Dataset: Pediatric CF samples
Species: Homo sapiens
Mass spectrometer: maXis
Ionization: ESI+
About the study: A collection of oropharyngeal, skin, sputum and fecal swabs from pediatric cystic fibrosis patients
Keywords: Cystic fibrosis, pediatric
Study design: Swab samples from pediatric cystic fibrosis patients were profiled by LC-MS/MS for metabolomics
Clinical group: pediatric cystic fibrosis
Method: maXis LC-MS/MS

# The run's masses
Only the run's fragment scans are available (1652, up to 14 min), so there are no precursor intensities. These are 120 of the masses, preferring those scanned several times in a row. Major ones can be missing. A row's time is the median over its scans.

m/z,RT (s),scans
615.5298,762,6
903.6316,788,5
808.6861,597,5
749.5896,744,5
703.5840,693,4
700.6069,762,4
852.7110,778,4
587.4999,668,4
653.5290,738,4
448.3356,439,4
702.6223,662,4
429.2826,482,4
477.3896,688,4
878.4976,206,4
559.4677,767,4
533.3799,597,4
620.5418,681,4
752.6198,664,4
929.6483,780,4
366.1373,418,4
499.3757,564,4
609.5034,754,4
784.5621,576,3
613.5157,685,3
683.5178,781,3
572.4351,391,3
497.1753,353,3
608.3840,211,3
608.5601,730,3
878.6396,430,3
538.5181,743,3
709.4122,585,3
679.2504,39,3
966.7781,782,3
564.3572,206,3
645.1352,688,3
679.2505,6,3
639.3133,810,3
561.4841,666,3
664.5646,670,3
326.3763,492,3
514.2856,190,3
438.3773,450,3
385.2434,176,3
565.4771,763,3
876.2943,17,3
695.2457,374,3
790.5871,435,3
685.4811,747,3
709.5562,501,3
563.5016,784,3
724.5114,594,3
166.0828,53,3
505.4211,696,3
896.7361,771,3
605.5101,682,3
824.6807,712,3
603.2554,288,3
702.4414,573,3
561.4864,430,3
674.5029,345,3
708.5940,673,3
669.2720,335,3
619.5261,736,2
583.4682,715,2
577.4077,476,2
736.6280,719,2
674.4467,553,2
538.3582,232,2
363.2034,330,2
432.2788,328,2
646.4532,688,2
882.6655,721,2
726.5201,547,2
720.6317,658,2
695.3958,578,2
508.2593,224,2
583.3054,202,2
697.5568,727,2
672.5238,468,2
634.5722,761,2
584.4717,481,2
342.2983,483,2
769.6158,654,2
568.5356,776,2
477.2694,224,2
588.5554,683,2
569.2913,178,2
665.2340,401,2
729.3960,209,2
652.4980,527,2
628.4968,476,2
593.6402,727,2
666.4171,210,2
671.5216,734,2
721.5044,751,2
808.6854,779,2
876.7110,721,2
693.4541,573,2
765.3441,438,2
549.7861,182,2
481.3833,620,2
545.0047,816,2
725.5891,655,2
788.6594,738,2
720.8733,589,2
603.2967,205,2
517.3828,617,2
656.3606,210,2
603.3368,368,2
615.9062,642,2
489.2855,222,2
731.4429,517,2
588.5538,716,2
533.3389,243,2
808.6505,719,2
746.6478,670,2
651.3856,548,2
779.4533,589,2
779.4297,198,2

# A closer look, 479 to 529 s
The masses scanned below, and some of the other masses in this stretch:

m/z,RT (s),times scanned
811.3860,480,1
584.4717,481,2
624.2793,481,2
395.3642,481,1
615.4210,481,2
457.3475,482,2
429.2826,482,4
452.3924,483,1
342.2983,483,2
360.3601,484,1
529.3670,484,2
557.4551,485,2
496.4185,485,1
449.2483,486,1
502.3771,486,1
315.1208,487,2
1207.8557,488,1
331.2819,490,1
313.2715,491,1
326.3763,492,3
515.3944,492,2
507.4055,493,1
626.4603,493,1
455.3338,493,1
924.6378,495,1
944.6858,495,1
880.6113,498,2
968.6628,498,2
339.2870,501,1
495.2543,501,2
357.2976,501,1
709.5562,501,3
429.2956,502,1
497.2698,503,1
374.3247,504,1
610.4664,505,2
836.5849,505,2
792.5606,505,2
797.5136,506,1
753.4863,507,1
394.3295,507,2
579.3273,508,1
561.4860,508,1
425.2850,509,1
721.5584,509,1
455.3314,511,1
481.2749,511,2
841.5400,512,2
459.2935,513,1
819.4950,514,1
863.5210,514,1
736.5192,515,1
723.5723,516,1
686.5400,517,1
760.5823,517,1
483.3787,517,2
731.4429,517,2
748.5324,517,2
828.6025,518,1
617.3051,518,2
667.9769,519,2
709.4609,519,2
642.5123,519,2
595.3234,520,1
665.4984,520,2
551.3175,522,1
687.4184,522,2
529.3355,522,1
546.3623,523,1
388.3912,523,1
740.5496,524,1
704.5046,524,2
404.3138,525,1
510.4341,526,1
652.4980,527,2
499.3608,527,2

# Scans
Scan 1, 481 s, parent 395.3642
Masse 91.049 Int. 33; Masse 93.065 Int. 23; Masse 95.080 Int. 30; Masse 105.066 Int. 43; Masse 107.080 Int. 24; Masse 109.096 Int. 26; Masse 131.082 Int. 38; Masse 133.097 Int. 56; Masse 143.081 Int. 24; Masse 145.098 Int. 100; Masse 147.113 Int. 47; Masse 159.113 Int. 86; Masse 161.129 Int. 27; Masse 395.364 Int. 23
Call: Best ion formula, uncertain: C29H47+. This scan alone may not settle the call. Much of the strong signal is not assigned to this ion.

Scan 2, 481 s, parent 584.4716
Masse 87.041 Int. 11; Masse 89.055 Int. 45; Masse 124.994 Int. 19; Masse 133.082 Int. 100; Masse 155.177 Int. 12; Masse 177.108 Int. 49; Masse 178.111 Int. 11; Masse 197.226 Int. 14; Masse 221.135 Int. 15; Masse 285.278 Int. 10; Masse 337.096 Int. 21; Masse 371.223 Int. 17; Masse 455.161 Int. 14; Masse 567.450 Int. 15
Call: Best ion formula, uncertain: C30H66NO9+. Much of the strong signal is not assigned to this ion.

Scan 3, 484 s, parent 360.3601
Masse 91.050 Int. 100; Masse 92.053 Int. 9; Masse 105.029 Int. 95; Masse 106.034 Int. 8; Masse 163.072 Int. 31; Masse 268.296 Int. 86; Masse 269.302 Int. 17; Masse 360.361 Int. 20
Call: Composition C25H46N+; not identified further. This scan alone may not settle the call. Much of the strong signal is not assigned to this ion.

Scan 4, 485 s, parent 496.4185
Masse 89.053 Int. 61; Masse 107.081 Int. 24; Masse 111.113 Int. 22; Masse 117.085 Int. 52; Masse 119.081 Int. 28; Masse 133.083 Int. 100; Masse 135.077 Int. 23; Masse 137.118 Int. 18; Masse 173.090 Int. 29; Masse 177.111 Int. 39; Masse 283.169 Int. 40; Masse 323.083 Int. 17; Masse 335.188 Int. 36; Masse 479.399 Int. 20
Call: Best ion formula, uncertain: C26H58NO7+. Much of the strong signal is not assigned to this ion.

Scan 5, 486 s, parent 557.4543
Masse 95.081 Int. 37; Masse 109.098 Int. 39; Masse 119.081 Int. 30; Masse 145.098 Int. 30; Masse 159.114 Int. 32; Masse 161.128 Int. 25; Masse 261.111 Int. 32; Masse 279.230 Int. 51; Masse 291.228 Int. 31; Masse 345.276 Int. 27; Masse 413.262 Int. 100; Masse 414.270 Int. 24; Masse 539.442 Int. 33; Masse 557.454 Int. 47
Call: Best ion formula, uncertain: C36H61O4+. Much of the strong signal is not assigned to this ion.

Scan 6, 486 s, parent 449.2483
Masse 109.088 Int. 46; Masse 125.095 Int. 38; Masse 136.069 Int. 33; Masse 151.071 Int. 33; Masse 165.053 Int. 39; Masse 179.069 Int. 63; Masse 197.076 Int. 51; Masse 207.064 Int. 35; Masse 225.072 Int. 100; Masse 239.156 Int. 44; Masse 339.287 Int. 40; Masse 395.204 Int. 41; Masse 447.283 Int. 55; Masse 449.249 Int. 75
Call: Best ion formula, uncertain: C23H38NaO7+. Another ion of the same compound would help confirm this.

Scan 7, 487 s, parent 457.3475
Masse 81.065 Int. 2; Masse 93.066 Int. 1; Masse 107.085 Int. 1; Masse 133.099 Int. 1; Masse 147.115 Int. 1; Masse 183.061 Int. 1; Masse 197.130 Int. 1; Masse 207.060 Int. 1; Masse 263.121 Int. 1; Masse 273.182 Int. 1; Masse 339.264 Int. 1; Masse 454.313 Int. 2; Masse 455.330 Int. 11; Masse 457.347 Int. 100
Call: Low-mass fragments fit 107.085 C8H11+.

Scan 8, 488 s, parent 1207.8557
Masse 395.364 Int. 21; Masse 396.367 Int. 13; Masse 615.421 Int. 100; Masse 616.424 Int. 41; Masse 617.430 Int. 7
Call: Best ion formula, uncertain: C70H120NaO14+. Another ion of the same compound would help confirm this. Much of the strong signal is not assigned to this ion.

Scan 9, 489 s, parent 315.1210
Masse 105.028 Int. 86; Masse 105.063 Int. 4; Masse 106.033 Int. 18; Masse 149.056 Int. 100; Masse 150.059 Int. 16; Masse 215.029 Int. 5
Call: Composition C18H19O5+; not identified further. This scan alone may not settle the call. Much of the strong signal is not assigned to this ion.

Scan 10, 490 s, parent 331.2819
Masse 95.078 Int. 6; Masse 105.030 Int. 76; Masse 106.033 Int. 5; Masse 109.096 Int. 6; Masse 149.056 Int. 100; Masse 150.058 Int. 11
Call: Composition C19H39O4+; not identified further. This scan alone may not settle the call. Much of the strong signal is not assigned to this ion.

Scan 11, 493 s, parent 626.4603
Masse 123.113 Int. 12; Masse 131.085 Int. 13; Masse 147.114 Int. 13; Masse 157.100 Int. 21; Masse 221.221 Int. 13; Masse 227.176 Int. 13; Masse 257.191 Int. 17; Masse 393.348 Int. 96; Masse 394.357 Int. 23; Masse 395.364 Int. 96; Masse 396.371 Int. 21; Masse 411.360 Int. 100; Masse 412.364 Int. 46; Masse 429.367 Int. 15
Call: Best ion formula, uncertain: C35H64NO8+. This scan alone may not settle the call.

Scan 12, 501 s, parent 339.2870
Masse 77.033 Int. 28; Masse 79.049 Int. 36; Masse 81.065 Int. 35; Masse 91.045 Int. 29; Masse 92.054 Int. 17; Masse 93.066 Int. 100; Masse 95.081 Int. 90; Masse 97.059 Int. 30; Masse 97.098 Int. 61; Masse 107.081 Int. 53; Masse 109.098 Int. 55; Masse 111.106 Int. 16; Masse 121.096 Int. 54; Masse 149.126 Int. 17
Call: Best ion formula, uncertain: C21H39O3+. Another ion of the same compound would help confirm this. Much of the strong signal is not assigned to this ion.

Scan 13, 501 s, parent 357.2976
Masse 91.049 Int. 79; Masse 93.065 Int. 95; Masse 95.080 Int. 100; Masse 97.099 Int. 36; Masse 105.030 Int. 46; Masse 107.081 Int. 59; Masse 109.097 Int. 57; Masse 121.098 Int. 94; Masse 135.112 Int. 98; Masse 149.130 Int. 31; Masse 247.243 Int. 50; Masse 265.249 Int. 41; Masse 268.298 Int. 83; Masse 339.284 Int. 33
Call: Best ion formula, uncertain: C21H41O4+. Much of the strong signal is not assigned to this ion.

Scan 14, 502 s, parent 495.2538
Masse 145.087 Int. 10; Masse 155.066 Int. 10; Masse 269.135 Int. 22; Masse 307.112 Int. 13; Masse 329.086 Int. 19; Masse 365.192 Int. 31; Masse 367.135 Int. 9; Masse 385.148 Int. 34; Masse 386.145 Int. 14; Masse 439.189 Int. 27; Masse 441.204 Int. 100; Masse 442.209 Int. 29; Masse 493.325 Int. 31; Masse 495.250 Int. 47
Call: Best ion formula, uncertain: C24H40NaO9+. Another ion of the same compound would help confirm this. Much of the strong signal is not assigned to this ion.

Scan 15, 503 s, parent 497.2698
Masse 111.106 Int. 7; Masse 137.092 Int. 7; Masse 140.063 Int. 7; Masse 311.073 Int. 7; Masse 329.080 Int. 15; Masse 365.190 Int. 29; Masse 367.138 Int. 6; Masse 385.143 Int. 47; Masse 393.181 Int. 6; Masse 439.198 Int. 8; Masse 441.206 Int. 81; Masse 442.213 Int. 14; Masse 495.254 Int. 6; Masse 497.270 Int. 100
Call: Best ion formula, uncertain: C24H42NaO9+. Another ion of the same compound would help confirm this.

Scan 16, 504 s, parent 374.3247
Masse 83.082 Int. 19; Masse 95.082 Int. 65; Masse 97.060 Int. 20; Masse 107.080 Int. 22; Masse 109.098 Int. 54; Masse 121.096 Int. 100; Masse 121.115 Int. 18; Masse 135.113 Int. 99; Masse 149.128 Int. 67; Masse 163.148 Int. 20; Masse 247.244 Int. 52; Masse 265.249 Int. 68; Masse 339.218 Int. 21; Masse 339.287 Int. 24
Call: Best ion formula, uncertain: C21H44NO4+. Much of the strong signal is not assigned to this ion.

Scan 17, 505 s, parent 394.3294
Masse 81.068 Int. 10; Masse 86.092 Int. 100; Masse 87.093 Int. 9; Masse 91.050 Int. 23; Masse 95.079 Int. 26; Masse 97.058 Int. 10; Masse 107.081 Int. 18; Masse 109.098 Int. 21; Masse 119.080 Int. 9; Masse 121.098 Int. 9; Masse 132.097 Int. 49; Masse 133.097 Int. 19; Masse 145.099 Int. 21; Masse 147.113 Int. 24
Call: Composition C24H44NO3+; not identified further. Much of the strong signal is not assigned to this ion.

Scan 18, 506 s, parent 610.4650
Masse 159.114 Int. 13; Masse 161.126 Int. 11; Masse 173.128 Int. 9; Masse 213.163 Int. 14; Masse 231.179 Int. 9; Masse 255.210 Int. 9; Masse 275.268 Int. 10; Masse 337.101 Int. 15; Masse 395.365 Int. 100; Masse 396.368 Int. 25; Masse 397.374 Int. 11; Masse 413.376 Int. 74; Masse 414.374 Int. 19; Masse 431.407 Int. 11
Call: Ion C35H64NO7+, likely [M+NH4]+ of C35H60O7; structure open.

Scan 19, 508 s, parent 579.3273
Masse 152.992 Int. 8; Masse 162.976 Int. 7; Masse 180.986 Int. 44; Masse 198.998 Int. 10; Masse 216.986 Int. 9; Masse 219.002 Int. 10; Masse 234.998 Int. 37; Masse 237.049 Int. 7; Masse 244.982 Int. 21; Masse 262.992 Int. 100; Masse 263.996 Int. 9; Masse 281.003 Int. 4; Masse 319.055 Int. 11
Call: Best ion formula, uncertain: C28H52O10P+. This scan alone may not settle the call. Much of the strong signal is not assigned to this ion.

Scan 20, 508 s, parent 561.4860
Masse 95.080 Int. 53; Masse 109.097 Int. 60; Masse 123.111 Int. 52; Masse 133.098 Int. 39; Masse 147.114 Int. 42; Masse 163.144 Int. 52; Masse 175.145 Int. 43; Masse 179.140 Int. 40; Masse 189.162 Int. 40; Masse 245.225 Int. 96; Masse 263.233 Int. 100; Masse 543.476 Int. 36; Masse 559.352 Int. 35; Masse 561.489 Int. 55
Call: Best ion formula, uncertain: C36H65O4+. This scan alone may not settle the call. Much of the strong signal is not assigned to this ion.

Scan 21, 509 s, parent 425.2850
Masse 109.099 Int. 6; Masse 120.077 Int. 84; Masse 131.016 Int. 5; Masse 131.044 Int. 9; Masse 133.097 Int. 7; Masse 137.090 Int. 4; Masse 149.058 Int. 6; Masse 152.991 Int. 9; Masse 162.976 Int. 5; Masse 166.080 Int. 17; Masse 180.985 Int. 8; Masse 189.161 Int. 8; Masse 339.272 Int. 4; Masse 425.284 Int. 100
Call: Tentatively Span 40, CCCCCCCCCCCCCCCC(=O)OCC(O)C1OCC(O)C1O or a related isomer (C22H42O6, [M+Na]+). This scan alone may not settle the call.
Fragment ions:
425.284 = C22H42NaO6+ (precursor)
149.058 = C7H10NaO2+

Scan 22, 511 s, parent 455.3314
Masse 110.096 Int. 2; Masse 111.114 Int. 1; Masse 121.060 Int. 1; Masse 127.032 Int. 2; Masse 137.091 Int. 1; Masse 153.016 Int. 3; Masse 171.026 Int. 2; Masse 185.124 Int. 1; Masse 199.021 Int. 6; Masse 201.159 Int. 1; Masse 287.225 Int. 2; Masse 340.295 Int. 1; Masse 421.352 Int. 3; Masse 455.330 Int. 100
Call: Low-mass fragments fit 110.096 C7H12N+.

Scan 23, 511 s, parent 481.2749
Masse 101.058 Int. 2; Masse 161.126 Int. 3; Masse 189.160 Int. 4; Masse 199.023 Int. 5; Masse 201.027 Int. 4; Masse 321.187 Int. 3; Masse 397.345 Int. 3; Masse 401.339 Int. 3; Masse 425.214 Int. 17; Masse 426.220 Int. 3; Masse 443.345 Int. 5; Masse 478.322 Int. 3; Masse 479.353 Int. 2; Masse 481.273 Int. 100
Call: Precursor loses C4H8 to 425.214.

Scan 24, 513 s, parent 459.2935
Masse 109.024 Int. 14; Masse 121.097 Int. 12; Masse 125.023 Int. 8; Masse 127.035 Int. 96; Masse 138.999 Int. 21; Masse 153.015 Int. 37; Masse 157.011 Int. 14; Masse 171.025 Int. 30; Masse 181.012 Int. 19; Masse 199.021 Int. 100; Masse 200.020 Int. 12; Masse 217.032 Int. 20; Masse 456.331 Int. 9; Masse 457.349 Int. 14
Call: Composition C24H43O8+; not identified further. This scan alone may not settle the call. Much of the strong signal is not assigned to this ion.

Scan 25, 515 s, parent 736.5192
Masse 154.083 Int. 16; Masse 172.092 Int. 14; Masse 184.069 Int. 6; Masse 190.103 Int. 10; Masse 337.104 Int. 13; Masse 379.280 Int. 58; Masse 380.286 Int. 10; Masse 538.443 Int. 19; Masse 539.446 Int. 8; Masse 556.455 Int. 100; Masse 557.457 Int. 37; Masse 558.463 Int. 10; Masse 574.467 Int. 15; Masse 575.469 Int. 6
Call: Ion C38H74NO12+, likely [M+H]+ of C38H73NO12; structure open.
Ranked candidates for C38H73NO12 [M+H]+:
CCCCCCCCCCCCCCCCCCCCCCC(O)C(=O)NC(COC1OC(CO)C(O)C(O)C1O)C(O)C(O)CCCC(=O)O (in silico): 0.13
other: 0.87
Fragment ions:
574.467 = C32H64NO7+ loss of C6H10O5
556.455 = C32H62NO6+ loss of C6H12O6
538.443 = C32H60NO5+ loss of C6H14O7

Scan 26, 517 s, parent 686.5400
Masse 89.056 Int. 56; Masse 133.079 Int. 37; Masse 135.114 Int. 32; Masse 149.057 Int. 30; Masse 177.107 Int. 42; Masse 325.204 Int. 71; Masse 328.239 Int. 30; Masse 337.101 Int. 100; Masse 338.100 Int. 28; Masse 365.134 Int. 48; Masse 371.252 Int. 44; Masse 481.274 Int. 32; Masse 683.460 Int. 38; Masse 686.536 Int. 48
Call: Best ion formula, uncertain: C35H76NO11+. This scan alone may not settle the call.

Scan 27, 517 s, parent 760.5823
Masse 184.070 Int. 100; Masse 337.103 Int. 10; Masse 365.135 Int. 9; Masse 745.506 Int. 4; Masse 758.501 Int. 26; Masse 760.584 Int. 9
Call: Composition C42H83NO8P+; not identified further.

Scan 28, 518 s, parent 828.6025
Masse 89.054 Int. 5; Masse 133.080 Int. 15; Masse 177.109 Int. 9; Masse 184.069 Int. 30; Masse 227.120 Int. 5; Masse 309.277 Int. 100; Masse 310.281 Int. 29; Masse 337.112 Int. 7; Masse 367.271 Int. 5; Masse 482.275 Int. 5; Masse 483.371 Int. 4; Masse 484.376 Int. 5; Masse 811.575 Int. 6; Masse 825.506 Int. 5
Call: Tentatively CCCCCCCCC=CCCCCCCCC(=O)OCCOCCOCCOCCOCCOCCOCCOCCOCCOCCOCCOCCO or a related isomer (C42H82O14, [M+NH4]+). This scan alone may not settle the call.
Fragment ions:
811.575 = C42H83O14+ loss of NH3
337.112 = C13H21O10+
309.277 = C20H37O2+

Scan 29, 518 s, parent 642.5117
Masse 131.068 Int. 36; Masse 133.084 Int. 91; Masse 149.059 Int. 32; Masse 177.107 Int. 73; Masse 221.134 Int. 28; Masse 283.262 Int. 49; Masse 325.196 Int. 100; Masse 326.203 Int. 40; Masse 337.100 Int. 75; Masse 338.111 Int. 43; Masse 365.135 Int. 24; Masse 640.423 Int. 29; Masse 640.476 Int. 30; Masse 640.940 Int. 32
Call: Composition C33H72NO10+; not identified further. This scan alone may not settle the call. Much of the strong signal is not assigned to this ion.

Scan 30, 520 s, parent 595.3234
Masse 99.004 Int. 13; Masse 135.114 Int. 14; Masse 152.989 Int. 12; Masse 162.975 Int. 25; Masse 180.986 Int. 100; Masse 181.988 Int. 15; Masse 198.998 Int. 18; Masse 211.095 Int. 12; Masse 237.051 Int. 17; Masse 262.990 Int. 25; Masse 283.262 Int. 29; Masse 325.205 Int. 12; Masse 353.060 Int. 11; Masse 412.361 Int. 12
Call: No confident match or formula.

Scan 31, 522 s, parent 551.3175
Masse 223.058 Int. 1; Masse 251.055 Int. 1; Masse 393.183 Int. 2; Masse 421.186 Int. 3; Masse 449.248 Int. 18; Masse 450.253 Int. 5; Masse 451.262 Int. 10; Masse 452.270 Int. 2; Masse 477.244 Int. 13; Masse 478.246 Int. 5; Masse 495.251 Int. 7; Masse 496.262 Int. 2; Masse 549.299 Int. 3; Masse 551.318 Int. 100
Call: Best ion formula, uncertain: C28H48NaO9+. Another ion of the same compound would help confirm this.

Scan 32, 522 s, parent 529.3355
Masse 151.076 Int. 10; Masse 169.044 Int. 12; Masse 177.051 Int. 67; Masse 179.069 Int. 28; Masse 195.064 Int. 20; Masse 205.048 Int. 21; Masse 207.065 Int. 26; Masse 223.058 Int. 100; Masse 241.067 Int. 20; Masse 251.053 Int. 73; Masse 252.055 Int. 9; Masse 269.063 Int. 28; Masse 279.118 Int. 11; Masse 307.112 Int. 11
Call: Best ion formula, uncertain: C28H49O9+. Another ion of the same compound would help confirm this.

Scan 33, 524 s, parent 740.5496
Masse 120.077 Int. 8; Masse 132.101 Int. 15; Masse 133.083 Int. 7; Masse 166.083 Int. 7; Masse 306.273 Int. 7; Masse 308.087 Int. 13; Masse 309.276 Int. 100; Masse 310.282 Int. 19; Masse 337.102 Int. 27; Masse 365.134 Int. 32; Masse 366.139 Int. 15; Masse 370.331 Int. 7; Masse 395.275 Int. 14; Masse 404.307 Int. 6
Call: Composition C38H78NO12+; not identified further. This scan alone may not settle the call. Much of the strong signal is not assigned to this ion.

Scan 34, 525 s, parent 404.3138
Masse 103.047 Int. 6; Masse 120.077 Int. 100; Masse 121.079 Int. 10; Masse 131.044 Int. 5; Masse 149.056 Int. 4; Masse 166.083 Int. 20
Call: Best ion formula, uncertain: C25H42NO3+. This scan alone may not settle the call.

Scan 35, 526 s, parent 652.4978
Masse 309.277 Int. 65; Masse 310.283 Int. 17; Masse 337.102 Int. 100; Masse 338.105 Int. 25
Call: Composition C34H70NO10+; not identified further.

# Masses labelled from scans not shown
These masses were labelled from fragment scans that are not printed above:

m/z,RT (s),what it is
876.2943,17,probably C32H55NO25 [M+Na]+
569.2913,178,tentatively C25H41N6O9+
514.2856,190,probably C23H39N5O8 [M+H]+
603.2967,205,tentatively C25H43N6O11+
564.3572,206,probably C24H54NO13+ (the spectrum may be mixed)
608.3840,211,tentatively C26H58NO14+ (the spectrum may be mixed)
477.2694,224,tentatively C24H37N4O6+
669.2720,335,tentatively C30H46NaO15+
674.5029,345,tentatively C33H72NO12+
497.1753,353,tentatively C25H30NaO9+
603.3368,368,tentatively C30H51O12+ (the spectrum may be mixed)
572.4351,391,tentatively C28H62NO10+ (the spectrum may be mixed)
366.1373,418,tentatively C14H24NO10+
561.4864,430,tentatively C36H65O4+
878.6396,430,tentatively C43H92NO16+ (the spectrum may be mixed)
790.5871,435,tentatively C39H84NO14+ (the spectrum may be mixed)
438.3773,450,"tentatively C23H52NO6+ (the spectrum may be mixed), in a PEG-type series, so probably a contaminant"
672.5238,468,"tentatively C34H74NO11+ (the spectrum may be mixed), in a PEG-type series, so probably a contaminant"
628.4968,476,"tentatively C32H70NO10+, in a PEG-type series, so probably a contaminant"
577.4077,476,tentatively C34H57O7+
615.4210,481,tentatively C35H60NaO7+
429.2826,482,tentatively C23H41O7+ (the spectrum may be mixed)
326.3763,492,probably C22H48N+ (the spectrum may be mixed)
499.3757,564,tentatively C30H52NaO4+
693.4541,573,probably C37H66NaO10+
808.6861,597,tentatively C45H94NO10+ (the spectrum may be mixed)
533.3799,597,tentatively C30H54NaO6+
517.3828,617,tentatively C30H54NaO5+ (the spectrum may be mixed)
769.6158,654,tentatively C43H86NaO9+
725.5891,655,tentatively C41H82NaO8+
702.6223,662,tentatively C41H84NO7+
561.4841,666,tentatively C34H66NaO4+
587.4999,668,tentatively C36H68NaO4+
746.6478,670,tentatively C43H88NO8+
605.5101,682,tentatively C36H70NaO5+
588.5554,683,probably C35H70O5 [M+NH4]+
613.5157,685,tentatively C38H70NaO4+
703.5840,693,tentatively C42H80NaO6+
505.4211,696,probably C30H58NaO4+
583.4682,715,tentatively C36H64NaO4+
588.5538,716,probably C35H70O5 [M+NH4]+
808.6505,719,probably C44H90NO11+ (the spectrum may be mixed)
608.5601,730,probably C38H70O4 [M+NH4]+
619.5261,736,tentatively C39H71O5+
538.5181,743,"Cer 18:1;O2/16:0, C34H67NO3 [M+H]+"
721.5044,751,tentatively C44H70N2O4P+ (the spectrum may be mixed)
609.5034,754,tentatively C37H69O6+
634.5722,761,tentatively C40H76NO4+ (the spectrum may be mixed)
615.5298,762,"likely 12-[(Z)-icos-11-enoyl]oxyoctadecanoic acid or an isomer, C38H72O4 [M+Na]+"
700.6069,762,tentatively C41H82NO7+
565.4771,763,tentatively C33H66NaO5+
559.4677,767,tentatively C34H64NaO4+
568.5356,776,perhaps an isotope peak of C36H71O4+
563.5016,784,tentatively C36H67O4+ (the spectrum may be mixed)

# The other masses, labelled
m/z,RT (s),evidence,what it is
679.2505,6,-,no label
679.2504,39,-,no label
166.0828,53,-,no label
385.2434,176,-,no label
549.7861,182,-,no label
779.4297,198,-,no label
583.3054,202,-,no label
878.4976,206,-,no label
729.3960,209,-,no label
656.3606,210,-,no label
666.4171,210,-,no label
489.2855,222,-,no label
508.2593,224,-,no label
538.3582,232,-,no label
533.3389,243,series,"likely a PEG-type polymer or detergent, one of a series 44.026 Da apart in neutral mass"
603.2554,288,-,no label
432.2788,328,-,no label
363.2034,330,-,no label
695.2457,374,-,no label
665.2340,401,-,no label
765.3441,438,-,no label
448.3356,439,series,"likely a PEG-type polymer or detergent, one of a series 44.026 Da apart in neutral mass"
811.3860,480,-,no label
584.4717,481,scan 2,"tentatively C30H66NO9+ (the spectrum may be mixed), in a PEG-type series, so probably a contaminant"
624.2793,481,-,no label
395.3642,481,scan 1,tentatively C29H47+ (the spectrum may be mixed)
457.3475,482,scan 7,no label
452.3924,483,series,"likely a PEG-type polymer or detergent, one of a series 44.026 Da apart in neutral mass"
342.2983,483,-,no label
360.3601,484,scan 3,probably C25H46N+ (the spectrum may be mixed)
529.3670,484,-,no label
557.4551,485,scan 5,tentatively C36H61O4+ (the spectrum may be mixed)
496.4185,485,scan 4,"tentatively C26H58NO7+ (the spectrum may be mixed), in a PEG-type series, so probably a contaminant"
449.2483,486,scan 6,tentatively C23H38NaO7+
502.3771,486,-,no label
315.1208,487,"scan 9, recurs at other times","probably C18H19O5+ (the spectrum may be mixed) (perhaps background, or a peak's tail)"
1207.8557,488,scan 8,tentatively C70H120NaO14+ (the spectrum may be mixed)
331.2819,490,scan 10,probably C19H39O4+ (the spectrum may be mixed)
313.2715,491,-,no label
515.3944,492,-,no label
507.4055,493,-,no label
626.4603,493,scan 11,tentatively C35H64NO8+
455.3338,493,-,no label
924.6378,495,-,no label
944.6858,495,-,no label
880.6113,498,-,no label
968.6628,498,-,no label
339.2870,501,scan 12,tentatively C21H39O3+ (the spectrum may be mixed)
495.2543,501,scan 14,tentatively C24H40NaO9+ (the spectrum may be mixed)
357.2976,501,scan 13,tentatively C21H41O4+ (the spectrum may be mixed)
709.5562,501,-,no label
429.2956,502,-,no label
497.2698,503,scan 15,tentatively C24H42NaO9+
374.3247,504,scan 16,tentatively C21H44NO4+ (the spectrum may be mixed)
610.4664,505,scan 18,probably C35H60O7 [M+NH4]+
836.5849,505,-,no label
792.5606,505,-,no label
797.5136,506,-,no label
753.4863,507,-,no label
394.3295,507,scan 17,probably C24H44NO3+ (the spectrum may be mixed)
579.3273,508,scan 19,tentatively C28H52O10P+ (the spectrum may be mixed)
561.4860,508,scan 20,tentatively C36H65O4+ (the spectrum may be mixed)
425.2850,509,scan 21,"tentatively Span 40 or an isomer, C22H42O6 [M+Na]+, usually a lab contaminant"
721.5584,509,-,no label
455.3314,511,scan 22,no label
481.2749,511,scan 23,no label
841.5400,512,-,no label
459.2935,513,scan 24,probably C24H43O8+ (the spectrum may be mixed)
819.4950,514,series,"likely a PEG-type polymer or detergent, one of a series 44.026 Da apart in neutral mass"
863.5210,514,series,"likely a PEG-type polymer or detergent, one of a series 44.026 Da apart in neutral mass"
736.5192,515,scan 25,probably C38H73NO12 [M+H]+
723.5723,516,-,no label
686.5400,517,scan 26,tentatively C35H76NO11+
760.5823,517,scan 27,probably C42H83NO8P+
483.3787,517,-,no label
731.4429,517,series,"likely a PEG-type polymer or detergent, one of a series 44.026 Da apart in neutral mass"
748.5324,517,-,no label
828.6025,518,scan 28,"tentatively CCCCCCCCC=CCCCCCCCC(=O)OCCOCCOCCOCCOCCOCCOCCOCCOCCOCCOCCOCCO or an isomer, C42H82O14 [M+NH4]+, usually a lab contaminant"
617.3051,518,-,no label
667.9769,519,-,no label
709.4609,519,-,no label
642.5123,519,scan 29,probably C33H72NO10+ (the spectrum may be mixed)
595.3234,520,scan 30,no label
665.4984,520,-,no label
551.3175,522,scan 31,tentatively C28H48NaO9+
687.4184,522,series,"likely a PEG-type polymer or detergent, one of a series 44.026 Da apart in neutral mass"
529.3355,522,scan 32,tentatively C28H49O9+
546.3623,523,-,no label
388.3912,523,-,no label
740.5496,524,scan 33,probably C38H78NO12+ (the spectrum may be mixed)
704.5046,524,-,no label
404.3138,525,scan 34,tentatively C25H42NO3+
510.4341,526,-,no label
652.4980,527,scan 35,probably C34H70NO10+
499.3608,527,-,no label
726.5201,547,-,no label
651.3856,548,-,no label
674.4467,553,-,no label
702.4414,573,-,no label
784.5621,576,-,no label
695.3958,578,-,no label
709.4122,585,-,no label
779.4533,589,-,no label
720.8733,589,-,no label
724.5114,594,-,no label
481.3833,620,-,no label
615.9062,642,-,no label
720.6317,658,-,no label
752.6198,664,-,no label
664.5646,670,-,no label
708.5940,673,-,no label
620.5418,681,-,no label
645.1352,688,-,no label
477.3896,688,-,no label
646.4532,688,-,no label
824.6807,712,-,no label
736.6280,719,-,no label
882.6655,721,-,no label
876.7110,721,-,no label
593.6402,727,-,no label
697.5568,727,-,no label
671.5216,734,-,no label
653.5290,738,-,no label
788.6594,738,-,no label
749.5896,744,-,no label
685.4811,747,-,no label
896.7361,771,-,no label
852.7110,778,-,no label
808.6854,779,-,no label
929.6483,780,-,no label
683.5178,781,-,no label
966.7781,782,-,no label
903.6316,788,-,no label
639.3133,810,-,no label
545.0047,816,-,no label